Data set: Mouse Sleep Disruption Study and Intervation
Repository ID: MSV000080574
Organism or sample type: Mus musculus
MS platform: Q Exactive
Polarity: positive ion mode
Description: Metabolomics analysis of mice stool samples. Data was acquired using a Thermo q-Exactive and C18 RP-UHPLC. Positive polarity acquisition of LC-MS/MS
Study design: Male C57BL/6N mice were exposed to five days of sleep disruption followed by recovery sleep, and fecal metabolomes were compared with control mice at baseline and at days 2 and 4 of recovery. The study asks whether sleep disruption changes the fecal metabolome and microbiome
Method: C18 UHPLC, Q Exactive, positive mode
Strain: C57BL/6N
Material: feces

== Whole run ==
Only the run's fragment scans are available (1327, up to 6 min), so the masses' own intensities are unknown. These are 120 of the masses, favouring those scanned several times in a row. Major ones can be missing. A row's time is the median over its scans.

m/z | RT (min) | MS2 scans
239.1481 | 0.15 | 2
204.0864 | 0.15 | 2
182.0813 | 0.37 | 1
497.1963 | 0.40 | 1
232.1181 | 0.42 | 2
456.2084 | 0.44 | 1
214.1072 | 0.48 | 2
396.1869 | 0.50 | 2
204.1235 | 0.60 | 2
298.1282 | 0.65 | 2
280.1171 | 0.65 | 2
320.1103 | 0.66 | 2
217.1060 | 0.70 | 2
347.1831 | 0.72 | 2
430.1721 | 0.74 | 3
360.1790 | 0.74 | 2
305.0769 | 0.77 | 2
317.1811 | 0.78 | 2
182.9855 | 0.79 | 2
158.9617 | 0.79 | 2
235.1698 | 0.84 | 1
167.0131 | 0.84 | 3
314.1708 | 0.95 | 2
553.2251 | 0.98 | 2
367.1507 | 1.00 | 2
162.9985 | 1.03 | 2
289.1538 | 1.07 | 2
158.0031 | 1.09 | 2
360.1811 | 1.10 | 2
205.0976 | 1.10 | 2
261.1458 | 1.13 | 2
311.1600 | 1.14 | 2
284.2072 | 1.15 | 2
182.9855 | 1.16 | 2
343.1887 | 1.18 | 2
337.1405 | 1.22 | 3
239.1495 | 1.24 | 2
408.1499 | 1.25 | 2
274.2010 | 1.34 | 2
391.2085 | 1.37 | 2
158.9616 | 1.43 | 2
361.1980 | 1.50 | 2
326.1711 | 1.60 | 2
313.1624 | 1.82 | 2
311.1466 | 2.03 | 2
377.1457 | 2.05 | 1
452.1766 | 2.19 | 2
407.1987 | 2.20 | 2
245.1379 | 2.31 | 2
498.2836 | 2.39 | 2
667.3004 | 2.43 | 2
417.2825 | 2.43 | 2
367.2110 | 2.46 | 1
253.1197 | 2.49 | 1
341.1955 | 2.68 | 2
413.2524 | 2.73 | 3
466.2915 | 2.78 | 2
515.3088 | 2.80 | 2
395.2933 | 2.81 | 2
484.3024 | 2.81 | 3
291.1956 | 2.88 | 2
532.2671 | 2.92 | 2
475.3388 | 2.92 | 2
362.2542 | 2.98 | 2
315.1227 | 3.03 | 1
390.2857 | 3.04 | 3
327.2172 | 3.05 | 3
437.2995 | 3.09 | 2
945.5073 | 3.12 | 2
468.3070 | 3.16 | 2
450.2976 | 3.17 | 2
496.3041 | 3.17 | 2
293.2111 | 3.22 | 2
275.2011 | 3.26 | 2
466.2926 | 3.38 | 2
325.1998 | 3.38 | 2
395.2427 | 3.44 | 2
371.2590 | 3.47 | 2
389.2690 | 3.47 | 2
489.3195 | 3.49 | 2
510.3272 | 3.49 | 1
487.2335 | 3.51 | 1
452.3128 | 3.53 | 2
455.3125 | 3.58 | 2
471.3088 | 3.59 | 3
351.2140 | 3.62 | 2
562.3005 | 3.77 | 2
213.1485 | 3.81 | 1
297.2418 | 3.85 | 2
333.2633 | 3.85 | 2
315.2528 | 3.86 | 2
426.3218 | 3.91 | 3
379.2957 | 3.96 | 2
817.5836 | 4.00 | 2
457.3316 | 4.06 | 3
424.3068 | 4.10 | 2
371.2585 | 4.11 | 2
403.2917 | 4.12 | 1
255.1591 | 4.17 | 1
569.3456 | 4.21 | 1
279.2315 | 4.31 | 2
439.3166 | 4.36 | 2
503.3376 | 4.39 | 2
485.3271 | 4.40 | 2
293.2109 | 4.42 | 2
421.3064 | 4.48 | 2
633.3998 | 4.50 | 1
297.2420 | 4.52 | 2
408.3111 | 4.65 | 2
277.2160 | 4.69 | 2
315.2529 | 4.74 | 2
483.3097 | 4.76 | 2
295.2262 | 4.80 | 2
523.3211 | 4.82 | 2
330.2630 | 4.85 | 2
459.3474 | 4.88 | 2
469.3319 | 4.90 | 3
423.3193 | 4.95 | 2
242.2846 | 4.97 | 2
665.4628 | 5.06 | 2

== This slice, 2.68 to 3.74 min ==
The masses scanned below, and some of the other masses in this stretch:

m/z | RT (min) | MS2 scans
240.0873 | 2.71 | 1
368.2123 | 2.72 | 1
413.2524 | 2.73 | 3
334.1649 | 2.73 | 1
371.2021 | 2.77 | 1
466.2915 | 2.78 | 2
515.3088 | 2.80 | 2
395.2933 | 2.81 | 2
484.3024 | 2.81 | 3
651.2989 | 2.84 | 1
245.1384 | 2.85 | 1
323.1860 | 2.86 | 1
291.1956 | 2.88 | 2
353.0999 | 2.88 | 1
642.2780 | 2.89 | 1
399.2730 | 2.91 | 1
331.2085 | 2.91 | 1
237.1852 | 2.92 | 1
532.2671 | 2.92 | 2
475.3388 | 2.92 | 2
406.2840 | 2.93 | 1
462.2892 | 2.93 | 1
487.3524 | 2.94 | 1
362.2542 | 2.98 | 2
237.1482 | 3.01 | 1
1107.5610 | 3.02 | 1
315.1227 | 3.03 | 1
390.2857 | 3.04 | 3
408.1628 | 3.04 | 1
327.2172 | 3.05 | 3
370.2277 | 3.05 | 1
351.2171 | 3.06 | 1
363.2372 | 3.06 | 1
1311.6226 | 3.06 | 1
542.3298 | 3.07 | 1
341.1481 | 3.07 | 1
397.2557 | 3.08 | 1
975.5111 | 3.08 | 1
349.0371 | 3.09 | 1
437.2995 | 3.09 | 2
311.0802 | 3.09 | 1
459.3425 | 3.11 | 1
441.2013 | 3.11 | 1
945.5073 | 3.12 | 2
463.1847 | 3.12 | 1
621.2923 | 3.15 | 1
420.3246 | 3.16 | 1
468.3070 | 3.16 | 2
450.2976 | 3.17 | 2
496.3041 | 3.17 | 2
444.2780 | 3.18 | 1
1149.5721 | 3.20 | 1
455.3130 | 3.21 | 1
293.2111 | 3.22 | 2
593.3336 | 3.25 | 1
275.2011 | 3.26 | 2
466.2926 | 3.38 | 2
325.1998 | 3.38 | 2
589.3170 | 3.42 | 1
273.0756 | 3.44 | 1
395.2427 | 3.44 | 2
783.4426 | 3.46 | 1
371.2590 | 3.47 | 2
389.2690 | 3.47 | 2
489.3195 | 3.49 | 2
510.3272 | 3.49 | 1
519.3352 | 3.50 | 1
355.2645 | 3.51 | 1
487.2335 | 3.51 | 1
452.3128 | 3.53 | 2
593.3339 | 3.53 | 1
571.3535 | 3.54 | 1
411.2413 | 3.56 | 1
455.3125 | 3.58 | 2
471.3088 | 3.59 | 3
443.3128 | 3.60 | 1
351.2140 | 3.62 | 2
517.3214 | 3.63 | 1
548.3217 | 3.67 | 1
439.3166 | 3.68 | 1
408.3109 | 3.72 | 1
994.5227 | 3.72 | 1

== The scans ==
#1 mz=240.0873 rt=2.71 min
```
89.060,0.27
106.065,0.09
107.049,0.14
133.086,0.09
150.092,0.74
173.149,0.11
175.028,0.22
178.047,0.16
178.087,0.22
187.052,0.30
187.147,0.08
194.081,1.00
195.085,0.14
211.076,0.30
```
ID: C11H14NO5+; most likely C11H13NO5 as [M+H]+. No structure assigned. Confidence 0.81.
Fragment ions: 89.060: C4H9O2+; 106.065: C7H8N+; 107.049: C7H7O+; 150.092: C9H12NO+ (loss of C2H2O4); 175.028: C9H5NO3+•; 178.087: C10H12NO2+ (loss of CH2O3); 194.081: C10H12NO3+ (loss of CH2O2)
Candidates for C11H13NO5 [M+H]+, with the chance of each: 2-[(carboxymethyl)(methyl)amino]-5-methoxybenzoic acid, COc1ccc(N(C)CC(=O)O)c(C(=O)O)c1: 0.32; none of these: 0.68

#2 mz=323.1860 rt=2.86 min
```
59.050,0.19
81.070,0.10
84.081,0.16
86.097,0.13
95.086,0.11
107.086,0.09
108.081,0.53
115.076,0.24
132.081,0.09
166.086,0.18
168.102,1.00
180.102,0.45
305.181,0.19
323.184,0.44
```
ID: By mass alone: 132.081 C9H10N+, 108.081 C7H10N+, 107.086 C8H11+, 95.086 C7H11+, 86.097 C5H12N+, 84.081 C5H10N+, 81.070 C6H9+, 59.050 C3H7O+. Commonly read as 84.081 (lysine or pipecolate immonium), though other structures fit. No confident formula. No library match.

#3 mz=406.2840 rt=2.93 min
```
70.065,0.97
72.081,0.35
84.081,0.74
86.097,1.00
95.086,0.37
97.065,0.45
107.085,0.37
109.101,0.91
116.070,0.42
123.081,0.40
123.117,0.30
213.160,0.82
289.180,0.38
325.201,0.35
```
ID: By mass alone: 123.117 C9H15+, 116.070 C5H10NO2+, 109.101 C8H13+, 107.085 C8H11+, 95.086 C7H11+, 86.097 C5H12N+, 84.081 C5H10N+, 72.081 C4H10N+, 70.065 C4H8N+. Commonly read as 86.097 (leucine or isoleucine immonium), 84.081 (lysine or pipecolate immonium), 70.065 (proline immonium), though other structures fit. No confident formula. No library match.

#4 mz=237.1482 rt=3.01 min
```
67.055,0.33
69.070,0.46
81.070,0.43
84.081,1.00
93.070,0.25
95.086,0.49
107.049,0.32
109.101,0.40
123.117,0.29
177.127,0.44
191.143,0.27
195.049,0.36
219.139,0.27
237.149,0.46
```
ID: Losses from the precursor: H2O to 219.139, CH2O2 to 191.143, C2H4O2 to 177.127. By mass alone: 123.117 C9H15+, 109.101 C8H13+, 95.086 C7H11+, 93.070 C7H9+, 84.081 C5H10N+, 81.070 C6H9+, 69.070 C5H9+, 67.055 C5H7+. Commonly read as 84.081 (lysine or pipecolate immonium), though other structures fit. No confident formula. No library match.

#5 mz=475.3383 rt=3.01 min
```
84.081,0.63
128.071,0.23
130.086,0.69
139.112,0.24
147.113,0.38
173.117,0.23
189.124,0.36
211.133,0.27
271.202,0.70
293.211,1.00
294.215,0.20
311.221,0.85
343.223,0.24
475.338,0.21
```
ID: Best ion formula, uncertain: C24H47N2O7+. Confidence 0.59.
Fragment ions: 84.081: C5H10N+; 128.071: C6H10NO2+; 130.086: C6H12NO2+; 139.112: C9H15O+; 147.113: C6H15N2O2+; 173.117: C9H17O3+; 189.124: C8H17N2O3+; 211.133: C12H19O3+; 271.202: C14H27N2O3+; 311.221: C18H31O4+; 343.223: C17H31N2O5+; 475.338: precursor

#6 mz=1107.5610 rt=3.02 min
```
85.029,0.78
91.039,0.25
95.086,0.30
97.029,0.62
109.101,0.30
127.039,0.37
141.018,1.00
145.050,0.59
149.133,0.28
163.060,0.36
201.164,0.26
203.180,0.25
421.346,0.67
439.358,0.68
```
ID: Tentatively CC1(C)CC2C3=CCC4C5(C)CCC(OC6OC(C(=O)O)C(O)C(O)C6OC6OC(CO)C(O)C(O)C6OC6OC(CO)C(O)C(O)C6O)C(C)(CO)C5CCC4(C)C3(C)CCC2(C)C(OC2OCC(O)C(O)C2O)C1O or a related isomer (C53H86O24, [M+H]+). Confidence 0.53. Likely class: Prenol lipids.
Fragment ions: 85.029: C4H5O2+; 91.039: C3H7O3+; 95.086: C7H11+; 97.029: C5H5O2+; 109.101: C8H13+; 127.039: C6H7O3+; 141.018: C6H5O4+; 145.050: C6H9O4+; 149.133: C11H17+; 163.060: C6H11O5+; 201.164: C15H21+; 203.180: C15H23+; 421.346: C30H45O+; 439.358: C30H47O2+

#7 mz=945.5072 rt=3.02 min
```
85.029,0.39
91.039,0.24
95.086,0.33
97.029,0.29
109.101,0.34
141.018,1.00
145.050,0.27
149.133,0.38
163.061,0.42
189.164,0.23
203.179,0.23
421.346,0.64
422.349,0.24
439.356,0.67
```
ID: C47H77O19+; most likely C47H76O19 as [M+H]+. No structure assigned. A better scan would help confirm this. Confidence 0.89.
Fragment ions: 85.029: C4H5O2+; 91.039: C3H7O3+; 95.086: C7H11+; 97.029: C5H5O2+; 109.101: C8H13+; 141.018: C6H5O4+; 145.050: C6H9O4+; 149.133: C11H17+; 163.061: C6H11O5+; 189.164: C14H21+; 203.179: C15H23+; 421.346: C30H45O+; 439.356: C30H47O2+
Candidates for C47H76O19 [M+H]+, with the chance of each: Kudzusaponin SA2, CC1(C)CC2C3=CCC4C5(C)CCC(OC6OC(C(=O)O)C(O)C(O)C6OC6OC(CO)C(O)C(O)C6O)C(C)(CO)C5CCC4(C)C3(C)CCC2(C)C(OC2OCC(O)C(O)C2O)C1O: 0.12; none of these: 0.88

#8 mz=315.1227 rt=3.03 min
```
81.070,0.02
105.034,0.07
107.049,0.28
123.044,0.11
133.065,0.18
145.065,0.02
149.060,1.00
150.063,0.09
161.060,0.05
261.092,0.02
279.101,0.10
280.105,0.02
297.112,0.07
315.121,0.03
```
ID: C18H19O5+; most likely C18H18O5 as [M+H]+. No structure assigned. Confidence 0.99. Likely class: Furanoid lignans.
Fragment ions: 105.034: C7H5O+; 107.049: C7H7O+; 123.044: C7H7O2+; 133.065: C9H9O+; 149.060: C9H9O2+; 161.060: C10H9O2+; 279.101: C18H15O3+ (loss of 2 H2O); 297.112: C18H17O4+ (loss of H2O); 315.121: precursor
Candidates for C18H18O5 [M+H]+, with the chance of each: 4-Hydroxyenterolactone, O=C1OCC(Cc2cccc(O)c2)C1Cc1ccc(O)c(O)c1: 0.23; 4'-Hydroxyenterolactone, O=C1OCC(Cc2ccc(O)c(O)c2)C1Cc1cccc(O)c1: 0.20; 5-Hydroxyenterolactone, O=C1OCC(Cc2cccc(O)c2)C1Cc1cc(O)cc(O)c1: 0.06; 2'-Hydroxyenterolactone, O=C1OCC(Cc2cccc(O)c2O)C1Cc1cccc(O)c1: 0.05; none of these: 0.46

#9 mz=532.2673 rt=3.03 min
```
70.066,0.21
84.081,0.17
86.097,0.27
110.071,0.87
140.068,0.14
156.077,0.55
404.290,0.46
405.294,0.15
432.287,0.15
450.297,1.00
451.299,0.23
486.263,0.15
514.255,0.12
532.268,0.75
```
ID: Losses from the precursor: H2O to 514.255, CH2O2 to 486.263. By mass alone: 86.097 C5H12N+, 84.081 C5H10N+, 70.066 C4H8N+. Commonly read as 86.097 (leucine or isoleucine immonium), 84.081 (lysine or pipecolate immonium), 70.066 (proline immonium), though other structures fit. No confident formula. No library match.

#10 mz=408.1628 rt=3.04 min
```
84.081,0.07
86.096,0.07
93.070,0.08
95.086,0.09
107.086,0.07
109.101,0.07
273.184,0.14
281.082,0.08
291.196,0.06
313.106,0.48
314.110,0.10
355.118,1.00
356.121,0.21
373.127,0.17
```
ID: C20H26NO8+; most likely C20H22O8 as [M+NH4]+. No structure assigned. Confidence 0.71.
Fragment ions: 93.070: C7H9+; 95.086: C7H11+; 107.086: C8H11+; 109.101: C8H13+; 273.184: C18H25O2+; 281.082: C17H13O4+; 313.106: C18H17O5+; 355.118: C20H19O6+ (loss of 2 H2O + NH3); 373.127: C20H21O7+ (loss of H2O + NH3)
Candidates for C20H22O8 [M+NH4]+, with the chance of each: COc1cc(CCC(=O)O)cc(-c2cc(CCC(=O)O)cc(OC)c2O)c1O: 0.43; COc1ccc(-c2c(C(=O)O)cc(OC)c(OC)c2OC)c(CCC(=O)O)c1: 0.05; none of these: 0.52

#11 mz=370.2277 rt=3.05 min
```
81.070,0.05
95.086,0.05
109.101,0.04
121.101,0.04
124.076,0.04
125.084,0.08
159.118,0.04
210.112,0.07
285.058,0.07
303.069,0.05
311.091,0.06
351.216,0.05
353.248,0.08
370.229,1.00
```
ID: By mass alone: 159.118 C12H15+, 109.101 C8H13+, 95.086 C7H11+, 81.070 C6H9+. No confident formula. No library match.

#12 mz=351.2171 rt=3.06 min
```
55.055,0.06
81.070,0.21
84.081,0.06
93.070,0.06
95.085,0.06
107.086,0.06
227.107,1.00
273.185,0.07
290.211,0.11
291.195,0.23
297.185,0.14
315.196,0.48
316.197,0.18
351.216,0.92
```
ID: C20H31O5+; most likely C20H30O5 as [M+H]+. No structure assigned.

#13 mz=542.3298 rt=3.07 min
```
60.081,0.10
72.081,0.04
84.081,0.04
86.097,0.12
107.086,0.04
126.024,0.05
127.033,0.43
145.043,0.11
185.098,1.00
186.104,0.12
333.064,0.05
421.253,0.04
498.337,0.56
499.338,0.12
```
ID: By mass alone: 86.097 C5H12N+, 60.081 C3H10N+. No confident formula. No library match.

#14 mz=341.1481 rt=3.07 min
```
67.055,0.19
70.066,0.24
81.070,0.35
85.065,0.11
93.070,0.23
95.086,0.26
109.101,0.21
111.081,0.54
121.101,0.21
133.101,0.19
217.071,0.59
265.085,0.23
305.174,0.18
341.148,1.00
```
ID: Best ion formula, uncertain: C17H22N2NaO4+. This ion alone may not settle the call. Confidence 0.73.
Fragment ions: 67.055: C5H7+; 70.066: C4H8N+; 81.070: C6H9+; 85.065: C5H9O+; 93.070: C7H9+; 95.086: C7H11+; 109.101: C8H13+; 111.081: C7H11O+; 133.101: C10H13+; 217.071: C10H12NNaO3+•; 265.085: C15H14NaO3+ (loss of C2H8N2O); 341.148: precursor

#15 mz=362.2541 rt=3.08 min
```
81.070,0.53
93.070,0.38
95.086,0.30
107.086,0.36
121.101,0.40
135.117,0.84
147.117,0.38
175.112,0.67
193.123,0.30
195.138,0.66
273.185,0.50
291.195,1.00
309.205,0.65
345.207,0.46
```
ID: C18H36NO6+; most likely C18H32O6 as [M+NH4]+. No structure assigned. Confidence 0.95.
Fragment ions: 81.070: C6H9+; 93.070: C7H9+; 95.086: C7H11+; 107.086: C8H11+; 135.117: C10H15+; 147.117: C11H15+; 175.112: C12H15O+; 193.123: C12H17O2+; 195.138: C12H19O2+; 273.185: C18H25O2+; 291.195: C18H27O3+; 309.205: C18H29O4+ (loss of 2 H2O + NH3)
Candidates for C18H32O6 [M+NH4]+, with the chance of each: delta14-10-PhytoF, CCC(O)C=CC1OC(C(O)CCCCCCCC(=O)O)CC1O: 0.13; delta14-9-PhytoF, CCC(O)C=CC(O)C1CC(O)C(CCCCCCCC(=O)O)O1: 0.09; delta10-13-PhytoF, CCC1OC(C(O)C=CC(O)CCCCCCCC(=O)O)CC1O: 0.04; FA 18:2+4O, CCC(O)C1CC(O)C(C=CC(O)CCCCCCCC(=O)O)O1: 0.04; none of these: 0.70

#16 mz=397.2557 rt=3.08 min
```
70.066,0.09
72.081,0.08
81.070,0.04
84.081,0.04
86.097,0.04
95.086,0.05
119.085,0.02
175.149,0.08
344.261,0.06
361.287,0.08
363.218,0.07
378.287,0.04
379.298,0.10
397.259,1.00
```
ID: By mass alone: 119.085 C9H11+, 95.086 C7H11+, 86.097 C5H12N+, 84.081 C5H10N+, 81.070 C6H9+, 72.081 C4H10N+, 70.066 C4H8N+. Commonly read as 86.097 (leucine or isoleucine immonium), 84.081 (lysine or pipecolate immonium), 70.066 (proline immonium), though other structures fit. No confident formula. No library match.

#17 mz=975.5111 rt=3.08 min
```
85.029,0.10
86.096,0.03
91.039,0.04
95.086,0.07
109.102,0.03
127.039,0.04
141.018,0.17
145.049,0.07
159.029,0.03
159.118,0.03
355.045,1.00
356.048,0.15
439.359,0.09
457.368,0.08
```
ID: By mass alone: 95.086 C7H11+, 85.029 C4H5O2+. No confident formula. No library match.

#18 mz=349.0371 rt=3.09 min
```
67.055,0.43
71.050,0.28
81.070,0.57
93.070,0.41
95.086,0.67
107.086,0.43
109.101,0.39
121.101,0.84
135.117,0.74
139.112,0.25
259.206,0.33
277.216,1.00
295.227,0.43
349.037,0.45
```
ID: By mass alone: 135.117 C10H15+, 109.101 C8H13+, 107.086 C8H11+, 95.086 C7H11+, 93.070 C7H9+, 81.070 C6H9+, 67.055 C5H7+. No confident formula. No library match.

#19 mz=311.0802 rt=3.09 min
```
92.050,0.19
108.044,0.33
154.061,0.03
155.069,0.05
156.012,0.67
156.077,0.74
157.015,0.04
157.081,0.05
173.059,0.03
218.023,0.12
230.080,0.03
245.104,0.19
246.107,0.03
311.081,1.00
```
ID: [M+H]+, C12H14N4O4S, COc1cc(NS(=O)(=O)c2ccc(N)cc2)nc(OC)n1, Sulfadimethoxine [level 2] Ambiguous: Sulfadoxine (COc1ncnc(NS(=O)(=O)c2ccc(N)cc2)c1OC) fits too. (Benzenoids / Benzene and substituted derivatives).
Fragment ions: 92.050: C6H6N+; 108.044: C6H6NO+; 154.061: C6H8N3O2+; 156.012: C6H6NO2S+; 156.077: C6H10N3O2+; 218.023: C6H8N3O4S+ (loss of C6H7N); 245.104: C12H13N4O2+ (loss of H2O2S); 311.081: precursor

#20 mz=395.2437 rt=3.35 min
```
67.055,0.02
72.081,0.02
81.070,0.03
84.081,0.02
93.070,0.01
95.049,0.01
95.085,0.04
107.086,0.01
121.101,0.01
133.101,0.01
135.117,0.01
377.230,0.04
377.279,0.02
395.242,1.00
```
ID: By mass alone: 135.117 C10H15+, 133.101 C10H13+, 107.086 C8H11+, 95.085 C7H11+, 93.070 C7H9+, 84.081 C5H10N+, 81.070 C6H9+, 72.081 C4H10N+, 67.055 C5H7+. Commonly read as 84.081 (lysine or pipecolate immonium), though other structures fit. No confident formula. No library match.

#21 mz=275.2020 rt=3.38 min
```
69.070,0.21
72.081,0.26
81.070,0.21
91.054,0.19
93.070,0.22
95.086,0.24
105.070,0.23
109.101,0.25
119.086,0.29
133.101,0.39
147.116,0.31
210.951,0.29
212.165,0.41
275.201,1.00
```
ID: By mass alone: 133.101 C10H13+, 119.086 C9H11+, 109.101 C8H13+, 105.070 C8H9+, 95.086 C7H11+, 93.070 C7H9+, 91.054 C7H7+, 81.070 C6H9+, 72.081 C4H10N+, 69.070 C5H9+. Commonly read as 91.054 (benzyl or tropylium), though other structures fit. No confident formula. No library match.

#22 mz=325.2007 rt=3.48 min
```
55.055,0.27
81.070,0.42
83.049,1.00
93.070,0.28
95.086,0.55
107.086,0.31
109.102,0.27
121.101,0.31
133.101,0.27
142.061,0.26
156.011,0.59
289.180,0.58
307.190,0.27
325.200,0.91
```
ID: Losses from the precursor: H2O to 307.190, 2 H2O to 289.180. By mass alone: 133.101 C10H13+, 109.102 C8H13+, 107.086 C8H11+, 95.086 C7H11+, 93.070 C7H9+, 81.070 C6H9+, 55.055 C4H7+. No confident formula. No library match.

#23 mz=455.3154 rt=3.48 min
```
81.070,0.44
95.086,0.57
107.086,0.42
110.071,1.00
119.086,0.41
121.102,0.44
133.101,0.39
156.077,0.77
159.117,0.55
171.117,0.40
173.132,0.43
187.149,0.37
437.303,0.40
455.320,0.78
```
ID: By mass alone: 171.117 C13H15+, 159.117 C12H15+, 133.101 C10H13+, 119.086 C9H11+, 107.086 C8H11+, 95.086 C7H11+, 81.070 C6H9+. No confident formula. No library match.

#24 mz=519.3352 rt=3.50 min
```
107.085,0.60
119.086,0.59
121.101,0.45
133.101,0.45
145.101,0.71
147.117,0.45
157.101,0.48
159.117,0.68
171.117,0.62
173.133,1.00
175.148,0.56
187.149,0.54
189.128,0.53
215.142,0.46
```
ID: By mass alone: 173.133 C13H17+, 171.117 C13H15+, 159.117 C12H15+, 157.101 C12H13+, 147.117 C11H15+, 145.101 C11H13+, 133.101 C10H13+, 119.086 C9H11+, 107.085 C8H11+. No confident formula. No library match.

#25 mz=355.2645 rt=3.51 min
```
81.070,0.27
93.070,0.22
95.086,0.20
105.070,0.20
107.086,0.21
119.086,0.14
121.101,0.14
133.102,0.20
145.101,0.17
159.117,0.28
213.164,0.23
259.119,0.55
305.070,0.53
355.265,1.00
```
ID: Best ion formula, uncertain: C24H35O2+. Confidence 0.76.
Fragment ions: 81.070: C6H9+; 93.070: C7H9+; 95.086: C7H11+; 105.070: C8H9+; 107.086: C8H11+; 119.086: C9H11+; 133.102: C10H13+; 145.101: C11H13+; 159.117: C12H15+; 213.164: C16H21+; 355.265: precursor

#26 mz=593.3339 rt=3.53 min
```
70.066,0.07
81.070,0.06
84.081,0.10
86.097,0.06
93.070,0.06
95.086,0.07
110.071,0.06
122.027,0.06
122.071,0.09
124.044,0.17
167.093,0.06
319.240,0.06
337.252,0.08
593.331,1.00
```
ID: Best ion formula, uncertain: C33H45N4O6+. Confidence 0.80. Likely class: Tetrapyrroles and derivatives. A better scan would help confirm this.
Fragment ions: 70.066: C4H8N+; 81.070: C6H9+; 84.081: C5H10N+; 86.097: C5H12N+; 93.070: C7H9+; 95.086: C7H11+; 110.071: C5H8N3+; 122.071: C6H8N3+; 167.093: C7H11N4O+; 337.252: C24H33O+; 593.331: precursor
Candidates for C33H44N4O6 [M+H]+, with the chance of each: CCC1=C(C)C(Cc2[nH]c(C=C3N=C(CC4NC(=O)C(C)C4CC)C(C)=C3CCC(=O)O)c(CCC(=O)O)c2C)NC1=O (in silico): 0.11; none of these: 0.89

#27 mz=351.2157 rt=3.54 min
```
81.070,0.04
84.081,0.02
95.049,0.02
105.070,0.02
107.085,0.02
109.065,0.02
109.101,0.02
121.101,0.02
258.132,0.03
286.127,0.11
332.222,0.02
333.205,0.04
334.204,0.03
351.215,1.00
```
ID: Losses from the precursor: H2O to 333.205. By mass alone: 109.101 C8H13+, 107.085 C8H11+, 105.070 C8H9+, 84.081 C5H10N+, 81.070 C6H9+. No confident formula. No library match.

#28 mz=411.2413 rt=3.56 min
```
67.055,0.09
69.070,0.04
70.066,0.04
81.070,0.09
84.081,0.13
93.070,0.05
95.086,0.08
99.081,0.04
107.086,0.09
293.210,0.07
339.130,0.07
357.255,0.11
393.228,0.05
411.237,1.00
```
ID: By mass alone: 107.086 C8H11+, 95.086 C7H11+, 93.070 C7H9+, 84.081 C5H10N+, 81.070 C6H9+, 70.066 C4H8N+, 69.070 C5H9+, 67.055 C5H7+. Commonly read as 84.081 (lysine or pipecolate immonium), 70.066 (proline immonium), though other structures fit. No confident formula. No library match.

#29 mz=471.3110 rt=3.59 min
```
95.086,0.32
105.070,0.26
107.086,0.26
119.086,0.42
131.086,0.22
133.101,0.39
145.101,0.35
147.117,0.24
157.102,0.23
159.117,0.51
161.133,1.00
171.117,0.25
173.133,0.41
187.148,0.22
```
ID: C29H43O5+; most likely C29H42O5 as [M+H]+. No structure assigned. Confidence 0.86.
Fragment ions: 95.086: C7H11+; 105.070: C8H9+; 107.086: C8H11+; 119.086: C9H11+; 131.086: C10H11+; 133.101: C10H13+; 145.101: C11H13+; 147.117: C11H15+; 157.102: C12H13+; 159.117: C12H15+; 161.133: C12H17+; 171.117: C13H15+; 173.133: C13H17+; 187.148: C14H19+

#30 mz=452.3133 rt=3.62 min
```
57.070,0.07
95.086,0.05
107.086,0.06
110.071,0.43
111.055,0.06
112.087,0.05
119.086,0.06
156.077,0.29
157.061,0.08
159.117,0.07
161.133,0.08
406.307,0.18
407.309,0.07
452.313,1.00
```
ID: Best ion formula, uncertain: C24H42N3O5+. A better scan would help confirm this. Confidence 0.71.
Fragment ions: 57.070: C4H9+; 95.086: C7H11+; 107.086: C8H11+; 110.071: C5H8N3+; 111.055: C5H7N2O+; 112.087: C5H10N3+; 119.086: C9H11+; 156.077: C6H10N3O2+; 157.061: C6H9N2O3+; 159.117: C12H15+; 161.133: C12H17+; 406.307: C23H40N3O3+ (loss of CH2O2); 452.313: precursor

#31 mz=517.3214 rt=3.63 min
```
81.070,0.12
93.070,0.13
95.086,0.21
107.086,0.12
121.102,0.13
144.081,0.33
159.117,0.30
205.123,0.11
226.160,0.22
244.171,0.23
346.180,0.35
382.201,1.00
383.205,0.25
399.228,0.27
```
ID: By mass alone: 159.117 C12H15+, 144.081 C10H10N+, 107.086 C8H11+, 95.086 C7H11+, 93.070 C7H9+, 81.070 C6H9+. No confident formula. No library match.

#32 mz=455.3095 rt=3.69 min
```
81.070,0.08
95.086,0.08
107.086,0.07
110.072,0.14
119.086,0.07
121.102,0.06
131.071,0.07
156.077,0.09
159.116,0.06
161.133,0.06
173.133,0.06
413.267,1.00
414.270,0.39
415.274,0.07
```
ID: By mass alone: 173.133 C13H17+, 161.133 C12H17+, 119.086 C9H11+, 107.086 C8H11+, 95.086 C7H11+, 81.070 C6H9+. Formula candidates: C24H43N2O6+ 0.20. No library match.

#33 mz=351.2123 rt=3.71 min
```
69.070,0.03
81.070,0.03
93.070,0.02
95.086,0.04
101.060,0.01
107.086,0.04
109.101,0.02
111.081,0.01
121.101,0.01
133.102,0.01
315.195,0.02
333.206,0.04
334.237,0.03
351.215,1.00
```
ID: By mass alone: 133.102 C10H13+, 109.101 C8H13+, 107.086 C8H11+, 95.086 C7H11+, 93.070 C7H9+, 81.070 C6H9+, 69.070 C5H9+. No confident formula. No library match.

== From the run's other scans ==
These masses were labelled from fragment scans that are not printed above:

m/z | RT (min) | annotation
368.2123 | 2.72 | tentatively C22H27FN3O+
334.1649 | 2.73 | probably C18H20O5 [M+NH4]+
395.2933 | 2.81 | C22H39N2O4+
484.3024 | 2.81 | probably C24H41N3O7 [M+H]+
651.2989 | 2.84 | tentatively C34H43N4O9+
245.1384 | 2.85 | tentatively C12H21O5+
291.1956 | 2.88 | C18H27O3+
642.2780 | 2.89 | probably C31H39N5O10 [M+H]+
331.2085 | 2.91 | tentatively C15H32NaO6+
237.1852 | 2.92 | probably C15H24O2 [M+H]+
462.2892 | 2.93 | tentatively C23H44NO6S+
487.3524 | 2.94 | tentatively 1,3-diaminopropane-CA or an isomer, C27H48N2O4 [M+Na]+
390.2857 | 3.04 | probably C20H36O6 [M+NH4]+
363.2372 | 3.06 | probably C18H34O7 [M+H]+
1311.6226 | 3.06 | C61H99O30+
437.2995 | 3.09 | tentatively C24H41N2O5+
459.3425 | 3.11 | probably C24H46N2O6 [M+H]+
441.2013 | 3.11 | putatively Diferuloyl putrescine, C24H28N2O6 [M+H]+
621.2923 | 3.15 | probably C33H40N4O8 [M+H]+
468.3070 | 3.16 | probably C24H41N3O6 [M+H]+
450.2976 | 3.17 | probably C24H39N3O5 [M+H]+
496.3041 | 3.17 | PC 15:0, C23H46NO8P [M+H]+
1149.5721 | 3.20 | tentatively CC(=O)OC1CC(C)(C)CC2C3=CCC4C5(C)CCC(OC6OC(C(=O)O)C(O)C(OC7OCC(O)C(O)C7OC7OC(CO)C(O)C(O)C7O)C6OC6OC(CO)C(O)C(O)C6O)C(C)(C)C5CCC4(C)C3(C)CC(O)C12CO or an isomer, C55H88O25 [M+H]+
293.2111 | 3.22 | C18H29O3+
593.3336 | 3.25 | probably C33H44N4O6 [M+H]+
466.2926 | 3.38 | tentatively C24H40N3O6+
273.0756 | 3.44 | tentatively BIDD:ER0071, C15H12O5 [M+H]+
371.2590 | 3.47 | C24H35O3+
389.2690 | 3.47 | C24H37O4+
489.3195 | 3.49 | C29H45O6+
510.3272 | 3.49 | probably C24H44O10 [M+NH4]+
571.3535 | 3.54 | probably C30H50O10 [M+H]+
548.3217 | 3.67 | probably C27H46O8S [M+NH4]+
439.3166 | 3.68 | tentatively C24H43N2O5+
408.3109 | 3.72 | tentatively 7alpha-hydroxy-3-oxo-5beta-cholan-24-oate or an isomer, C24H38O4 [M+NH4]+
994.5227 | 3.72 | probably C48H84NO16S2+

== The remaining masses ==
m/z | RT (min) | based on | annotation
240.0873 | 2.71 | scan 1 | probably C11H13NO5 [M+H]+
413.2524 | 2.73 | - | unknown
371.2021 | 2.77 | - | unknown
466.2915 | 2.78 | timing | probably [M+H-H2O]+ of the molecule that gives 484.3024 (C24H41N3O7)
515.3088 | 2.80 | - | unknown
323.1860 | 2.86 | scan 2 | unknown
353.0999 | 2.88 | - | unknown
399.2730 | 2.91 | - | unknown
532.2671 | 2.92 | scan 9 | unknown
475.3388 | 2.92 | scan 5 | tentatively C24H47N2O7+
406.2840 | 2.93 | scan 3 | unknown
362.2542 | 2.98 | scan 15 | probably C18H32O6 [M+NH4]+
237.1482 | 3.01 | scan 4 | unknown
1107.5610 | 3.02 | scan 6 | tentatively CC1(C)CC2C3=CCC4C5(C)CCC(OC6OC(C(=O)O)C(O)C(O)C6OC6OC(CO)C(O)C(O)C6OC6OC(CO)C(O)C(O)C6O)C(C)(CO)C5CCC4(C)C3(C)CCC2(C)C(OC2OCC(O)C(O)C2O)C1O or an isomer, C53H86O24 [M+H]+
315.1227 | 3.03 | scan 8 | probably C18H18O5 [M+H]+
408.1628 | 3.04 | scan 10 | probably C20H22O8 [M+NH4]+
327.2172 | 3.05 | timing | probably [M+H-H2O]+ of the molecule that gives 362.2542 (C18H32O6)
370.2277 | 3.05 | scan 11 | unknown
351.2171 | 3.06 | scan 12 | probably C20H30O5 [M+H]+
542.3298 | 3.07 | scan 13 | unknown
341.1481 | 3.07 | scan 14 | tentatively C17H22N2NaO4+
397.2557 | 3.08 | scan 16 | unknown
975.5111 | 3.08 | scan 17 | unknown
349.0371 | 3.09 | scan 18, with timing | probably [M+K]+ of the molecule that gives 311.0802 (putatively Sulfadimethoxine or an isomer), often an added standard
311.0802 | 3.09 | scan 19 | putatively Sulfadimethoxine or an isomer, C12H14N4O4S [M+H]+, often an added standard
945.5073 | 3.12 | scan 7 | probably C47H76O19 [M+H]+
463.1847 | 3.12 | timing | probably [M+Na]+ of the molecule that gives 441.2013 (putatively Diferuloyl putrescine)
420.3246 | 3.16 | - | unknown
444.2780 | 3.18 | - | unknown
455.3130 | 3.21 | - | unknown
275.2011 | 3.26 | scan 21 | unknown
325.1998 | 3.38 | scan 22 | unknown
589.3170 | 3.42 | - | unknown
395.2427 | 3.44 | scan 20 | unknown
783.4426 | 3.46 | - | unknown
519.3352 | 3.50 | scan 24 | unknown
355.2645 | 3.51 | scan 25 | tentatively C24H35O2+
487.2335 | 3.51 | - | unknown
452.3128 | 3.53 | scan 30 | tentatively C24H42N3O5+
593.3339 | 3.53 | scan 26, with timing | tentatively C33H45N4O6+, though it may just be [M+Na]+ of the molecule that gives 571.3535 (C30H50O10)
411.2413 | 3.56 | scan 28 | unknown
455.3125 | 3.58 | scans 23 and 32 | unknown
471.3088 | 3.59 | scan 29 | probably C29H42O5 [M+H]+
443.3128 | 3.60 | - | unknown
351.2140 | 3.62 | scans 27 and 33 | unknown
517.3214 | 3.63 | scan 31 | unknown

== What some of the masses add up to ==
- At 2.81 min, 2 masses probably come from one molecule, C24H41N3O7: 484.3024 [M+H]+ and 466.2915 [M+H-H2O]+.
- At 2.98 min, 2 masses probably come from one molecule, C18H32O6: 362.2542 [M+NH4]+ and 327.2172 [M+H-H2O]+.
- At 3.09 min, 2 masses probably come from one molecule, putatively Sulfadimethoxine or an isomer (C12H14N4O4S), often an added standard: 311.0802 [M+H]+ and 349.0371 [M+K]+.
- At 3.11 min, 2 masses probably come from one molecule, putatively Diferuloyl putrescine (C24H28N2O6): 441.2013 [M+H]+ and 463.1847 [M+Na]+.